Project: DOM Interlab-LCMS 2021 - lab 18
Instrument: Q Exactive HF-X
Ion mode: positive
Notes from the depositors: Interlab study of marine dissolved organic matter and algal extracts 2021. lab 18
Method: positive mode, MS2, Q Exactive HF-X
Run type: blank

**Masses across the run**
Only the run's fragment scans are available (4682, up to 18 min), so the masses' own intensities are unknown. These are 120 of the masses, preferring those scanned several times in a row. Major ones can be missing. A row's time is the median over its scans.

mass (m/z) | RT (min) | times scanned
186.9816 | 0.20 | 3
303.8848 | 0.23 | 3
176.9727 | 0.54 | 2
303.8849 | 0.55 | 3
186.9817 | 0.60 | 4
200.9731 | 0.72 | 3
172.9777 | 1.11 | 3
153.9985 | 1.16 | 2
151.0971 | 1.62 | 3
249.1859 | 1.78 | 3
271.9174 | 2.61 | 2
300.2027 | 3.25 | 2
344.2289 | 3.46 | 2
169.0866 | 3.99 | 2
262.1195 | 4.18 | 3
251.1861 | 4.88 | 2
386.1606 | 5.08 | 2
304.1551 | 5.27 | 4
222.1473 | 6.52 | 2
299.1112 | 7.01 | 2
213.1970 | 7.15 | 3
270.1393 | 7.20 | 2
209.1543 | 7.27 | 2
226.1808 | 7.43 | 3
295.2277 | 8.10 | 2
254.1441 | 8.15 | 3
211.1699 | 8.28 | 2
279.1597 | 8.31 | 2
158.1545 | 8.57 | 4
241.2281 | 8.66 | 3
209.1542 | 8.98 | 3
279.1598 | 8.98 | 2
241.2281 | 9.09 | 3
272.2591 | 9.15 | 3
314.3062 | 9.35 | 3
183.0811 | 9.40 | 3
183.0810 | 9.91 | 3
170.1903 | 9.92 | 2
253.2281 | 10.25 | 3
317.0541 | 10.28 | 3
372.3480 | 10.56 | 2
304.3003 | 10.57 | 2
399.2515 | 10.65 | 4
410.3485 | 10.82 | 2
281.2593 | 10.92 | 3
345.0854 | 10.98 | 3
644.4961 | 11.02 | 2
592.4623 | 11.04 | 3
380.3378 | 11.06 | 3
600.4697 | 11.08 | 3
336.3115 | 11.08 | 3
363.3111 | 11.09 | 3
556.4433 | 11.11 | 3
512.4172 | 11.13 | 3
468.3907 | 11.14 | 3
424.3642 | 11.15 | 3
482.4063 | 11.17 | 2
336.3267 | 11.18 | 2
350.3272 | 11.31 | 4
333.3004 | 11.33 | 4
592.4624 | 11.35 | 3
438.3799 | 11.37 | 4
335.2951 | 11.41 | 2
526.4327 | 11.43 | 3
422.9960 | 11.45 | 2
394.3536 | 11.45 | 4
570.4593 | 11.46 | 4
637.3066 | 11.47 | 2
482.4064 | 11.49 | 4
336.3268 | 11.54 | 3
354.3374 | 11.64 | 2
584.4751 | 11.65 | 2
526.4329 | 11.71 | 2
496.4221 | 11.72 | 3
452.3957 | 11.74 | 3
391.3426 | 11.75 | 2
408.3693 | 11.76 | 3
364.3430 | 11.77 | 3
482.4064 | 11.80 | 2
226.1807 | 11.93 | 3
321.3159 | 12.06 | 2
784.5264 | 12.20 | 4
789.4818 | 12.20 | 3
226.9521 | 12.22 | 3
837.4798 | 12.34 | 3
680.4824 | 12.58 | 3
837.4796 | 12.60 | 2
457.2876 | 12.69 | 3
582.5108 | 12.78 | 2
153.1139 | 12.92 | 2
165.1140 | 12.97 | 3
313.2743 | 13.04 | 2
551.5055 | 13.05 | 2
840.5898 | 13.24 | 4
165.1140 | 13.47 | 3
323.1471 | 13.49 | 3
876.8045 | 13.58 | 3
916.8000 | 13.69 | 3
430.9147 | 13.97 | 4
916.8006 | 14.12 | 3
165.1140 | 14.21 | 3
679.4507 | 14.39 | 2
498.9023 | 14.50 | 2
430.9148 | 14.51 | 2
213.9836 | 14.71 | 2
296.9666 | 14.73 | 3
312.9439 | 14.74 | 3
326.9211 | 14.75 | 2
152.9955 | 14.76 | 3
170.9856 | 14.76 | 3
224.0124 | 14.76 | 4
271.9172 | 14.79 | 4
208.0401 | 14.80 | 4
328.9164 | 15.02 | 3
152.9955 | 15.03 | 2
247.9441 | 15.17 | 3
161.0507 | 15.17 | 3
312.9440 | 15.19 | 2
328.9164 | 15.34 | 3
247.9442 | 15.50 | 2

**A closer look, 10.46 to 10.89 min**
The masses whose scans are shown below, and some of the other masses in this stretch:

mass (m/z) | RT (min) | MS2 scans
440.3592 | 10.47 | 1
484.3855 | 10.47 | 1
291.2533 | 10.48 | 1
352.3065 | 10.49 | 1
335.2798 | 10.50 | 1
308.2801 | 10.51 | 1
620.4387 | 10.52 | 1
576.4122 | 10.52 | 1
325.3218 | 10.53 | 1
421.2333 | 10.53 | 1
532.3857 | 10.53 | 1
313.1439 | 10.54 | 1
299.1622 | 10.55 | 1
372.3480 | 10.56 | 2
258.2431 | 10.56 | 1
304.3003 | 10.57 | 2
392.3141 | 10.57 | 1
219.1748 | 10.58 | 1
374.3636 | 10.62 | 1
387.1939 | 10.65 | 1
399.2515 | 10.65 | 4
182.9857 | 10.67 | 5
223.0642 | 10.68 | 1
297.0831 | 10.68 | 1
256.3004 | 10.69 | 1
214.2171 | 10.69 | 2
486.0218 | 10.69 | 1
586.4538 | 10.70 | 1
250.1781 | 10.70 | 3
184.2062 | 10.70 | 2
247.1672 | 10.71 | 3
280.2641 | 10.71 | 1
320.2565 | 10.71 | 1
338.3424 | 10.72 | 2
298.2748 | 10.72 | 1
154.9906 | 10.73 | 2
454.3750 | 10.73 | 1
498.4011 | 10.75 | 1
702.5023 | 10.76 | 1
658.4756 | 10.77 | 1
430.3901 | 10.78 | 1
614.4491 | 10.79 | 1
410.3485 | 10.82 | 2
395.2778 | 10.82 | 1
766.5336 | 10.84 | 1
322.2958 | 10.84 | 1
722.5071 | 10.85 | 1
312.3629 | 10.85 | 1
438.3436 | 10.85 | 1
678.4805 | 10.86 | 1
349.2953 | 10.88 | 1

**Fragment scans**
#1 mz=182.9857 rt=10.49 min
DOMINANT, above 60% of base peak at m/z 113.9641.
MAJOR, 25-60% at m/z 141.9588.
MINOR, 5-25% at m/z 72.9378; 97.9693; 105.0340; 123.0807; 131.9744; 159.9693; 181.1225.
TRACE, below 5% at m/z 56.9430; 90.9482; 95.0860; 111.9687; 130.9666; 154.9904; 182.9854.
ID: Reads as inorganic or metal-containing ion.

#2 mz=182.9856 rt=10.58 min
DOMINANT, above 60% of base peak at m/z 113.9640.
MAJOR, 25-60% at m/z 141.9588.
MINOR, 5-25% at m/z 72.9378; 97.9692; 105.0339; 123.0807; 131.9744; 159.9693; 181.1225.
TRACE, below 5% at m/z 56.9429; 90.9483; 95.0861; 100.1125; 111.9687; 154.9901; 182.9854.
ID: Reads as inorganic or metal-containing ion.

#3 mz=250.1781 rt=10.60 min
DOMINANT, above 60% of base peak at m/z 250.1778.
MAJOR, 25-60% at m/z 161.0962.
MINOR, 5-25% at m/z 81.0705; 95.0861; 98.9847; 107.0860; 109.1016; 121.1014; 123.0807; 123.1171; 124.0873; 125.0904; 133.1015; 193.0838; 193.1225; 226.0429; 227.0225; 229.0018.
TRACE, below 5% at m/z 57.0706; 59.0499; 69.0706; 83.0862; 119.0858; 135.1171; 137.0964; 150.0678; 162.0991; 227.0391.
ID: Composition C13H25NNaO2+; not identified further. Another ion of the same compound would help confirm this.
Fragment ions:
250.1778: C13H25NNaO2+ (precursor)
137.0964: C9H13O+
135.1171: C10H15+
133.1015: C10H13+
123.1171: C9H15+
123.0807: C8H11O+
121.1014: C9H13+
119.0858: C9H11+
109.1016: C8H13+
107.0860: C8H11+
95.0861: C7H11+
83.0862: C6H11+
81.0705: C6H9+
69.0706: C5H9+
59.0499: C3H7O+
57.0706: C4H9+

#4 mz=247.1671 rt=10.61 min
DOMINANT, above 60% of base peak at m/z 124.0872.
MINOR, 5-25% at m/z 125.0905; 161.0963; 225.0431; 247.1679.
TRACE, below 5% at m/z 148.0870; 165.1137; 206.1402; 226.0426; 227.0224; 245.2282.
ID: Ion formula probably C12H19N6+. This spectrum alone may not be enough to confirm it.
Fragment ions:
247.1679: C12H19N6+ (precursor)
124.0872: C6H10N3+

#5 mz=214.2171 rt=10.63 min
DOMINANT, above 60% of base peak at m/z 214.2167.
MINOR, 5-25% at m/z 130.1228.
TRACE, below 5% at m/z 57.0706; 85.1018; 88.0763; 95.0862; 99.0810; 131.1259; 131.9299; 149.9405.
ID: Composition C13H28NO+; not identified further.
Fragment ions:
214.2167: C13H28NO+ (precursor)
130.1228: C7H16NO+
99.0810: C6H11O+
95.0862: C7H11+
85.1018: C6H13+
57.0706: C4H9+

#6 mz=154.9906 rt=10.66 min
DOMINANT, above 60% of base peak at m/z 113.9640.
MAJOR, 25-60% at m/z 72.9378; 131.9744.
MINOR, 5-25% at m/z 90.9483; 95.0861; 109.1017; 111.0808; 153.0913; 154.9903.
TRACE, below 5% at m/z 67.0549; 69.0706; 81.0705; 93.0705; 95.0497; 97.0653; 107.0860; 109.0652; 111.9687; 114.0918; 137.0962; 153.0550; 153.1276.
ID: Reads as inorganic or metal-containing ion.

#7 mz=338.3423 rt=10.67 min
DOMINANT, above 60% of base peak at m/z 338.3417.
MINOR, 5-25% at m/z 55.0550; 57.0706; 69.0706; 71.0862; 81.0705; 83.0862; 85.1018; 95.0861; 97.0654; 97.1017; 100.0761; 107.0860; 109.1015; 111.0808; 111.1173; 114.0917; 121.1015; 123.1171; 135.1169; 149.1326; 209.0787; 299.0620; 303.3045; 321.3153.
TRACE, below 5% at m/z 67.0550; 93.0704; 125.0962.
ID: [M+H]+ of C22H43NO. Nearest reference: FA 22:1 amide; the fit is partial.
Fragment ions:
338.3417: C22H44NO+ (precursor)
321.3153: C22H41O+
149.1326: C11H17+
135.1169: C10H15+
125.0962: C8H13O+
123.1171: C9H15+
121.1015: C9H13+
114.0917: C6H12NO+
111.1173: C8H15+
111.0808: C7H11O+
109.1015: C8H13+
107.0860: C8H11+
100.0761: C5H10NO+
97.1017: C7H13+
97.0654: C6H9O+
95.0861: C7H11+
93.0704: C7H9+
85.1018: C6H13+
83.0862: C6H11+
81.0705: C6H9+
71.0862: C5H11+
69.0706: C5H9+
67.0550: C5H7+
57.0706: C4H9+
55.0550: C4H7+

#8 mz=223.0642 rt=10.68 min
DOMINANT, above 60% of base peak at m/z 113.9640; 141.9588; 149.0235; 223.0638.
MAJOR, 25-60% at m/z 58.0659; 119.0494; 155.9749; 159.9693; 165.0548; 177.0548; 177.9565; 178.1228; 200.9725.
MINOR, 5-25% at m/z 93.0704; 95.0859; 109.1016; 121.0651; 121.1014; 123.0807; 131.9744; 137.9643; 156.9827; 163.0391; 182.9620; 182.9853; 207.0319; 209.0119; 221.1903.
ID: Reads as inorganic or metal-containing ion.

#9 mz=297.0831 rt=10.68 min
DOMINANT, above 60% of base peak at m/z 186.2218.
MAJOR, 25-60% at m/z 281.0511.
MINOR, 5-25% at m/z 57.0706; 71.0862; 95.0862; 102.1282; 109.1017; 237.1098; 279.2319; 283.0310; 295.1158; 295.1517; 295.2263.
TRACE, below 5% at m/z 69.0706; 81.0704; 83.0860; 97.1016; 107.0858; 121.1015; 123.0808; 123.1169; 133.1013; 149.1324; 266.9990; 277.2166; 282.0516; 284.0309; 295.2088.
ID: Fragments with one fitting formula: 102.1282 C6H16N+, 95.0862 C7H11+, 71.0862 C5H11+, 57.0706 C4H9+.

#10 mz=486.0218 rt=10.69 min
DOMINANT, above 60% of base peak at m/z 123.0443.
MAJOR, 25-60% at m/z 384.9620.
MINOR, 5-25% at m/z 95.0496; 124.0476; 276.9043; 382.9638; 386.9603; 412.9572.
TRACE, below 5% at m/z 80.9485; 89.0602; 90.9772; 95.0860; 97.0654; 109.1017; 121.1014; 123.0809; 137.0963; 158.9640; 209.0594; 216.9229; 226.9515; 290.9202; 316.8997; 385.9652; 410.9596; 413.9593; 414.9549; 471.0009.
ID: Fragments with one fitting formula: 123.0443 C7H7O2+, 95.0496 C6H7O+.

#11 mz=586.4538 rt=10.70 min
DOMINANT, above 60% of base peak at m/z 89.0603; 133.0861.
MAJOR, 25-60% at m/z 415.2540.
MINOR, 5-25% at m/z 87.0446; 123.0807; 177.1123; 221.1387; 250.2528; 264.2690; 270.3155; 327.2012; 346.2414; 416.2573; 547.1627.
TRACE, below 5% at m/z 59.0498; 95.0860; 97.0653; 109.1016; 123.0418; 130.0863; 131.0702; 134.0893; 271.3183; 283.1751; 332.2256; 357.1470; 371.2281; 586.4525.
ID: Likely formula C29H60O10 ([M+NH4]+, ion C29H64NO10+).
Possible structures for C29H60O10 [M+NH4]+ (probability):
CCCCCCCCCCCOCCOCCOCCOCCOCCOCCOCCOCCOCCO (0.17)
CCCCCCCCCC(C)OCCOCCOCCOCCOCCOCCOCCOCCOCCO (in silico) (0.05)
something else (0.78)
Fragment ions:
586.4525: C29H64NO10+ (precursor)
415.2540: C18H39O10+
371.2281: C16H35O9+
270.3155: C18H40N+
264.2690: C18H34N+
221.1387: C10H21O5+
177.1123: C8H17O4+
133.0861: C6H13O3+
123.0807: C8H11O+
109.1016: C8H13+
97.0653: C6H9O+
95.0860: C7H11+
89.0603: C4H9O2+
87.0446: C4H7O2+

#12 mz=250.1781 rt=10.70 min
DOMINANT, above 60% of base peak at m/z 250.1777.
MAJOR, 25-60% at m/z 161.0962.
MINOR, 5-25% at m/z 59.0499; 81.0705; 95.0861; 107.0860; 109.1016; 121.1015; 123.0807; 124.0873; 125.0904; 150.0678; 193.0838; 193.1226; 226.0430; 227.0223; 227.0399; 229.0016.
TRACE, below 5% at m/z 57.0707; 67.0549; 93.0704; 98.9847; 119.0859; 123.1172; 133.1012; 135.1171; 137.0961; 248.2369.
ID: Composition C13H25NNaO2+; not identified further. Another ion of the same compound would help confirm this.
Fragment ions:
250.1777: C13H25NNaO2+ (precursor)
137.0961: C9H13O+
135.1171: C10H15+
133.1012: C10H13+
123.1172: C9H15+
123.0807: C8H11O+
121.1015: C9H13+
119.0859: C9H11+
109.1016: C8H13+
107.0860: C8H11+
95.0861: C7H11+
93.0704: C7H9+
81.0705: C6H9+
67.0549: C5H7+
59.0499: C3H7O+
57.0707: C4H9+

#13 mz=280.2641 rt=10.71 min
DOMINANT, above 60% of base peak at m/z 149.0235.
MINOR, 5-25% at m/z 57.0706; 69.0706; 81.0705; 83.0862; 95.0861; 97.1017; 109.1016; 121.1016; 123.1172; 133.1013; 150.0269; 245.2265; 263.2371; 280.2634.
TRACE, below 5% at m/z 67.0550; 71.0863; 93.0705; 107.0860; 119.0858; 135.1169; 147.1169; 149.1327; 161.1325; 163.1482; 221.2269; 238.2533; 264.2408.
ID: Composition C18H34NO+; not identified further. Some main peaks are unassigned, so the spectrum may be mixed.

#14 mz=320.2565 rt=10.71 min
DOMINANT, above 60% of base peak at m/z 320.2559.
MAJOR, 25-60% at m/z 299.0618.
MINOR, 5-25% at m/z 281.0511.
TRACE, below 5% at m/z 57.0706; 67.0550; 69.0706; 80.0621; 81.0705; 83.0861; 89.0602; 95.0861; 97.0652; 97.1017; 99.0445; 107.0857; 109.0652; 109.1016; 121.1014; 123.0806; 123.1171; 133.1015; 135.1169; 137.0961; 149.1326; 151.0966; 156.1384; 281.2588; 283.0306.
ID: Fragments with one fitting formula: 123.1171 C9H15+, 109.1016 C8H13+, 107.0857 C8H11+, 97.1017 C7H13+, 97.0652 C6H9O+, 95.0861 C7H11+, 83.0861 C6H11+, 81.0705 C6H9+, 69.0706 C5H9+, 67.0550 C5H7+, 57.0706 C4H9+.

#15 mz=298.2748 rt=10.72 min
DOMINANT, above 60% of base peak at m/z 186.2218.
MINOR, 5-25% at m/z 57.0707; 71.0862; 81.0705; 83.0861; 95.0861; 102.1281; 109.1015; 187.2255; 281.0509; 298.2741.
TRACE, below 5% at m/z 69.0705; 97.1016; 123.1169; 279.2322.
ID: Composition C18H36NO2+; not identified further.
Fragment ions:
298.2741: C18H36NO2+ (precursor)
186.2218: C12H28N+
123.1169: C9H15+
109.1015: C8H13+
95.0861: C7H11+
83.0861: C6H11+
81.0705: C6H9+
71.0862: C5H11+
69.0705: C5H9+
57.0707: C4H9+

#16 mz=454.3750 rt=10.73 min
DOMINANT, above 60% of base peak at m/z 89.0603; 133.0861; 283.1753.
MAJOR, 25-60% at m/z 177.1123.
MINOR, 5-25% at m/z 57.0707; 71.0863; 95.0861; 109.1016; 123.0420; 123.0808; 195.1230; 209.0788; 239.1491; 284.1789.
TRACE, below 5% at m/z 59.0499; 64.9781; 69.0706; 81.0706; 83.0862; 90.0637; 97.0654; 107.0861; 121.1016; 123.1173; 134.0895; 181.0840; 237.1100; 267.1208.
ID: Likely formula C23H48O7 ([M+NH4]+, ion C23H52NO7+).
Possible structures for C23H48O7 [M+NH4]+ (probability):
CCCCCCCCCCCOCCOCCOCCOCCOCCOCCO (0.13)
CCCCCCCCCC(C)OCCOCCOCCOCCOCCOCCO (in silico) (0.11)
CCCCCCC(CCCC)OCCOCCOCCOCCOCCOCCO (0.03)
CCCCCCCCC(CC)OCCOCCOCCOCCOCCOCCO (in silico) (0.03)
something else (0.70)
Fragment ions:
283.1753: C12H27O7+
239.1491: C10H23O6+
195.1230: C8H19O5+
177.1123: C8H17O4+
133.0861: C6H13O3+
123.1173: C9H15+
123.0808: C8H11O+
109.1016: C8H13+
95.0861: C7H11+
89.0603: C4H9O2+
83.0862: C6H11+
71.0863: C5H11+
57.0707: C4H9+

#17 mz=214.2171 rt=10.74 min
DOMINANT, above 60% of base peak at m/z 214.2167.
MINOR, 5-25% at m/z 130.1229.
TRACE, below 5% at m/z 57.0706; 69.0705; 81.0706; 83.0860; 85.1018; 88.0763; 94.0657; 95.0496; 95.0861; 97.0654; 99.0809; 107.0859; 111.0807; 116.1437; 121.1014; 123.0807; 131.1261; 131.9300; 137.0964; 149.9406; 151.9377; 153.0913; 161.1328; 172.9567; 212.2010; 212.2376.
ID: Likely formula C13H27NO ([M+H]+, ion C13H28NO+).
Possible structures for C13H27NO [M+H]+ (probability):
Tridecanamide, CCCCCCCCCCCCC(N)=O (0.15)
N-hexyl-5-methylhexanamide, CCCCCCNC(=O)CCCC(C)C (0.11)
something else (0.74)
Fragment ions:
214.2167: C13H28NO+ (precursor)
130.1229: C7H16NO+
116.1437: C7H18N+
111.0807: C7H11O+
107.0859: C8H11+
99.0809: C6H11O+
97.0654: C6H9O+
95.0861: C7H11+
88.0763: C4H10NO+
85.1018: C6H13+
83.0860: C6H11+
81.0706: C6H9+
69.0705: C5H9+
57.0706: C4H9+

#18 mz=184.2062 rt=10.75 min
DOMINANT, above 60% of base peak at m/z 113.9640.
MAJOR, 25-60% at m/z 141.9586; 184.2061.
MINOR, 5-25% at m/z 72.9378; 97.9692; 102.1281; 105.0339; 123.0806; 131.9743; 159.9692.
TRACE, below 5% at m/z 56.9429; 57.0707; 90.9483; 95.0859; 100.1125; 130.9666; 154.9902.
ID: Fragments with one fitting formula: 102.1281 C6H16N+.

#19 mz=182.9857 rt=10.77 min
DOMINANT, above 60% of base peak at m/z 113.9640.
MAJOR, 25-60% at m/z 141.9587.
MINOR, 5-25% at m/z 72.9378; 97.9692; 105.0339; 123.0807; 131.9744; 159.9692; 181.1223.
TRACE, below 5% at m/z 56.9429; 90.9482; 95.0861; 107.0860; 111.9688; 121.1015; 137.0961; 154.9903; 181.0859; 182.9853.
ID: Reads as inorganic or metal-containing ion.

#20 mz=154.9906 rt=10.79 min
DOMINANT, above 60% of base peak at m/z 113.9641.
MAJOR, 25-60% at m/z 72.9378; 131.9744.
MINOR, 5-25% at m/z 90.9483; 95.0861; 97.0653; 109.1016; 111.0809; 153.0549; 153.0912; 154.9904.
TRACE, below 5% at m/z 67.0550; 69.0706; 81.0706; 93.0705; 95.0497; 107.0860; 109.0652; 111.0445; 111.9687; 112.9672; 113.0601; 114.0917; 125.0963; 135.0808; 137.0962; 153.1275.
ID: Reads as iron adduct ion (FeC4H7N2O+).

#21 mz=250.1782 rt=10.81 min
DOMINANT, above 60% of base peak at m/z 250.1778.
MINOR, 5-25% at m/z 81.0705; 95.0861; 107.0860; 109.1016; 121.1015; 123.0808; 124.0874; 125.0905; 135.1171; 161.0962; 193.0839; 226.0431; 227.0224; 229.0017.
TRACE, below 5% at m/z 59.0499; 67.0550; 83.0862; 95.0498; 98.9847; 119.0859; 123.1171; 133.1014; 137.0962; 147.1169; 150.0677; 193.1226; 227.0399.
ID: Composition C13H25NNaO2+; not identified further. Another ion of the same compound would help confirm this.
Fragment ions:
250.1778: C13H25NNaO2+ (precursor)
147.1169: C11H15+
137.0962: C9H13O+
135.1171: C10H15+
133.1014: C10H13+
123.1171: C9H15+
123.0808: C8H11O+
121.1015: C9H13+
119.0859: C9H11+
109.1016: C8H13+
107.0860: C8H11+
95.0861: C7H11+
95.0498: C6H7O+
83.0862: C6H11+
81.0705: C6H9+
67.0550: C5H7+
59.0499: C3H7O+

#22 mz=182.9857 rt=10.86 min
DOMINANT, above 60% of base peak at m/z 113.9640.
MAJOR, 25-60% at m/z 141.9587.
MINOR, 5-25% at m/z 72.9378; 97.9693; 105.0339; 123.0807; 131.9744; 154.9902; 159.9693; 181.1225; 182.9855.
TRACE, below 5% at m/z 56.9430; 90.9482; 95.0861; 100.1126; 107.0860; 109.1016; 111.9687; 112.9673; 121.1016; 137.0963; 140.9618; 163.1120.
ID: Reads as inorganic or metal-containing ion.

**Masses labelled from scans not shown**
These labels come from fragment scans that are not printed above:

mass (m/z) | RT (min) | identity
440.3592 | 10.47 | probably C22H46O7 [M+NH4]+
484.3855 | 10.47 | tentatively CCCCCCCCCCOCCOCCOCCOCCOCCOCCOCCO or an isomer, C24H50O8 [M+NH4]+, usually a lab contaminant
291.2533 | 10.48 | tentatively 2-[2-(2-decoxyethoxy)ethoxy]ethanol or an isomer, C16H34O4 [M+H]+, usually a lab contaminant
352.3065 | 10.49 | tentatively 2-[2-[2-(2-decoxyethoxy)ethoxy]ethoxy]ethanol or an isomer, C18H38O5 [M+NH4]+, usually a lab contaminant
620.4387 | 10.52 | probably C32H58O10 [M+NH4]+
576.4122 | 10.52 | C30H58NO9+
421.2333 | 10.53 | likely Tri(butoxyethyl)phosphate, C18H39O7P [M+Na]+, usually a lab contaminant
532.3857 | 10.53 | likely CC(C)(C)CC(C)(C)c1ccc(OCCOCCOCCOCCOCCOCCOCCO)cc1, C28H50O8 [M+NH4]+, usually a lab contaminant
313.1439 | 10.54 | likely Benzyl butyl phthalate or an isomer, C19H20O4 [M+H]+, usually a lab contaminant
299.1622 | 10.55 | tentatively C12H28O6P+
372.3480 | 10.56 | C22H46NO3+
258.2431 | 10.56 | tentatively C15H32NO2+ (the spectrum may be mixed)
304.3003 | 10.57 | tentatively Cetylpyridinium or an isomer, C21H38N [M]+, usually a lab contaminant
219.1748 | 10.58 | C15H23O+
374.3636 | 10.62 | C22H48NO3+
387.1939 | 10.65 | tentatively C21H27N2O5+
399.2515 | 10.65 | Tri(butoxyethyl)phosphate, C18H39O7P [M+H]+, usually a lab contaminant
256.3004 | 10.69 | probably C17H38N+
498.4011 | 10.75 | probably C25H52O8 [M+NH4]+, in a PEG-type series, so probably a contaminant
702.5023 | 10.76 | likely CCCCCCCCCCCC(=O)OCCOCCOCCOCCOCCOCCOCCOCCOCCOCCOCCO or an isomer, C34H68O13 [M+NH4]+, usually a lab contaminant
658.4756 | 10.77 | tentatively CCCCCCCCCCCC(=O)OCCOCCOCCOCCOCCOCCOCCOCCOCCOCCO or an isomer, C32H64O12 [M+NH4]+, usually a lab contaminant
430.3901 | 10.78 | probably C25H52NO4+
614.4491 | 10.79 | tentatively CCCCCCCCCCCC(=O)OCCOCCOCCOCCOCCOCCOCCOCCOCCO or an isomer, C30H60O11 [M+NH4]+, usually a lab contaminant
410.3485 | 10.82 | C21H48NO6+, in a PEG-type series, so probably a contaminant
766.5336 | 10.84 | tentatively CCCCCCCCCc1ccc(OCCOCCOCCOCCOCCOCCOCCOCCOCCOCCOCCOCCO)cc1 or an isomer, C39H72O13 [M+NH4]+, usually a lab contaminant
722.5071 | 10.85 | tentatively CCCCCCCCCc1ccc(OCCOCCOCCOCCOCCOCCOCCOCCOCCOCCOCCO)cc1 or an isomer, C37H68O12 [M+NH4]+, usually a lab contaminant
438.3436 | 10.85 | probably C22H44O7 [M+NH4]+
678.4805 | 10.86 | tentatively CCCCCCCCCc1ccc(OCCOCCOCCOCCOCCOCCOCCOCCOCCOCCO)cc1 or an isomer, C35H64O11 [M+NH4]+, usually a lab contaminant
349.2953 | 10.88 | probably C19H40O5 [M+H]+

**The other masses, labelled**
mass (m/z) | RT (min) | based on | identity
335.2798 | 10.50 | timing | probably [M+H]+ of the molecule that gives 352.3065 (C18H38O5), usually a lab contaminant
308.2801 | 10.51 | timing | probably [M+NH4]+ of the molecule that gives 291.2533 (tentatively 2-[2-(2-decoxyethoxy)ethoxy]ethanol or an isomer), usually a lab contaminant
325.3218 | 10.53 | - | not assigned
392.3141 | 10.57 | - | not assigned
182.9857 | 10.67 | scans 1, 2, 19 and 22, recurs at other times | probably an inorganic or metal-containing ion (perhaps background, or a peak's tail)
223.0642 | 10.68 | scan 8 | probably an inorganic or metal-containing ion
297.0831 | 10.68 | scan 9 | not assigned
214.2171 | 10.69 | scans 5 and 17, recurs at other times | probably C13H27NO [M+H]+ (perhaps background, or a peak's tail)
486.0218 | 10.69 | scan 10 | not assigned
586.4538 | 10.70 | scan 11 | probably C29H60O10 [M+NH4]+
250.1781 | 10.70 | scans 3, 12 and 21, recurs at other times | probably C13H25NNaO2+ (perhaps background, or a peak's tail)
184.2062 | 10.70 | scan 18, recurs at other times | not assigned (perhaps background, or a peak's tail)
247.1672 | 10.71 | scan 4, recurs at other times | tentatively C12H19N6+ (perhaps background, or a peak's tail)
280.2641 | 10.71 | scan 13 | probably C18H34NO+ (the spectrum may be mixed)
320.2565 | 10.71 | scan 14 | not assigned
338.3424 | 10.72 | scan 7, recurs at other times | tentatively FA 22:1 amide or an isomer, C22H43NO [M+H]+, usually a lab contaminant (perhaps background, or a peak's tail)
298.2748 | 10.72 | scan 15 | C18H36NO2+
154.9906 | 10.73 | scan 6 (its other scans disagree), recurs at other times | probably an inorganic or metal-containing ion (perhaps background, or a peak's tail)
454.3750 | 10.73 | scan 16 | probably C23H48O7 [M+NH4]+, in a PEG-type series, so probably a contaminant
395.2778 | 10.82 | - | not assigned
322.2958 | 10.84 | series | likely an ethoxylated polymer, one of a series with steps of C2H4O
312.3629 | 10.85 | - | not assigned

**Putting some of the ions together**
- At 10.48 min, 2 masses probably come from one molecule, tentatively 2-[2-(2-decoxyethoxy)ethoxy]ethanol or an isomer (C16H34O4), usually a lab contaminant: 291.2533 [M+H]+ and 308.2801 [M+NH4]+.
- At 10.49 min, 2 masses probably come from one molecule, tentatively 2-[2-[2-(2-decoxyethoxy)ethoxy]ethoxy]ethanol or an isomer (C18H38O5), usually a lab contaminant: 352.3065 [M+NH4]+ and 335.2798 [M+H]+.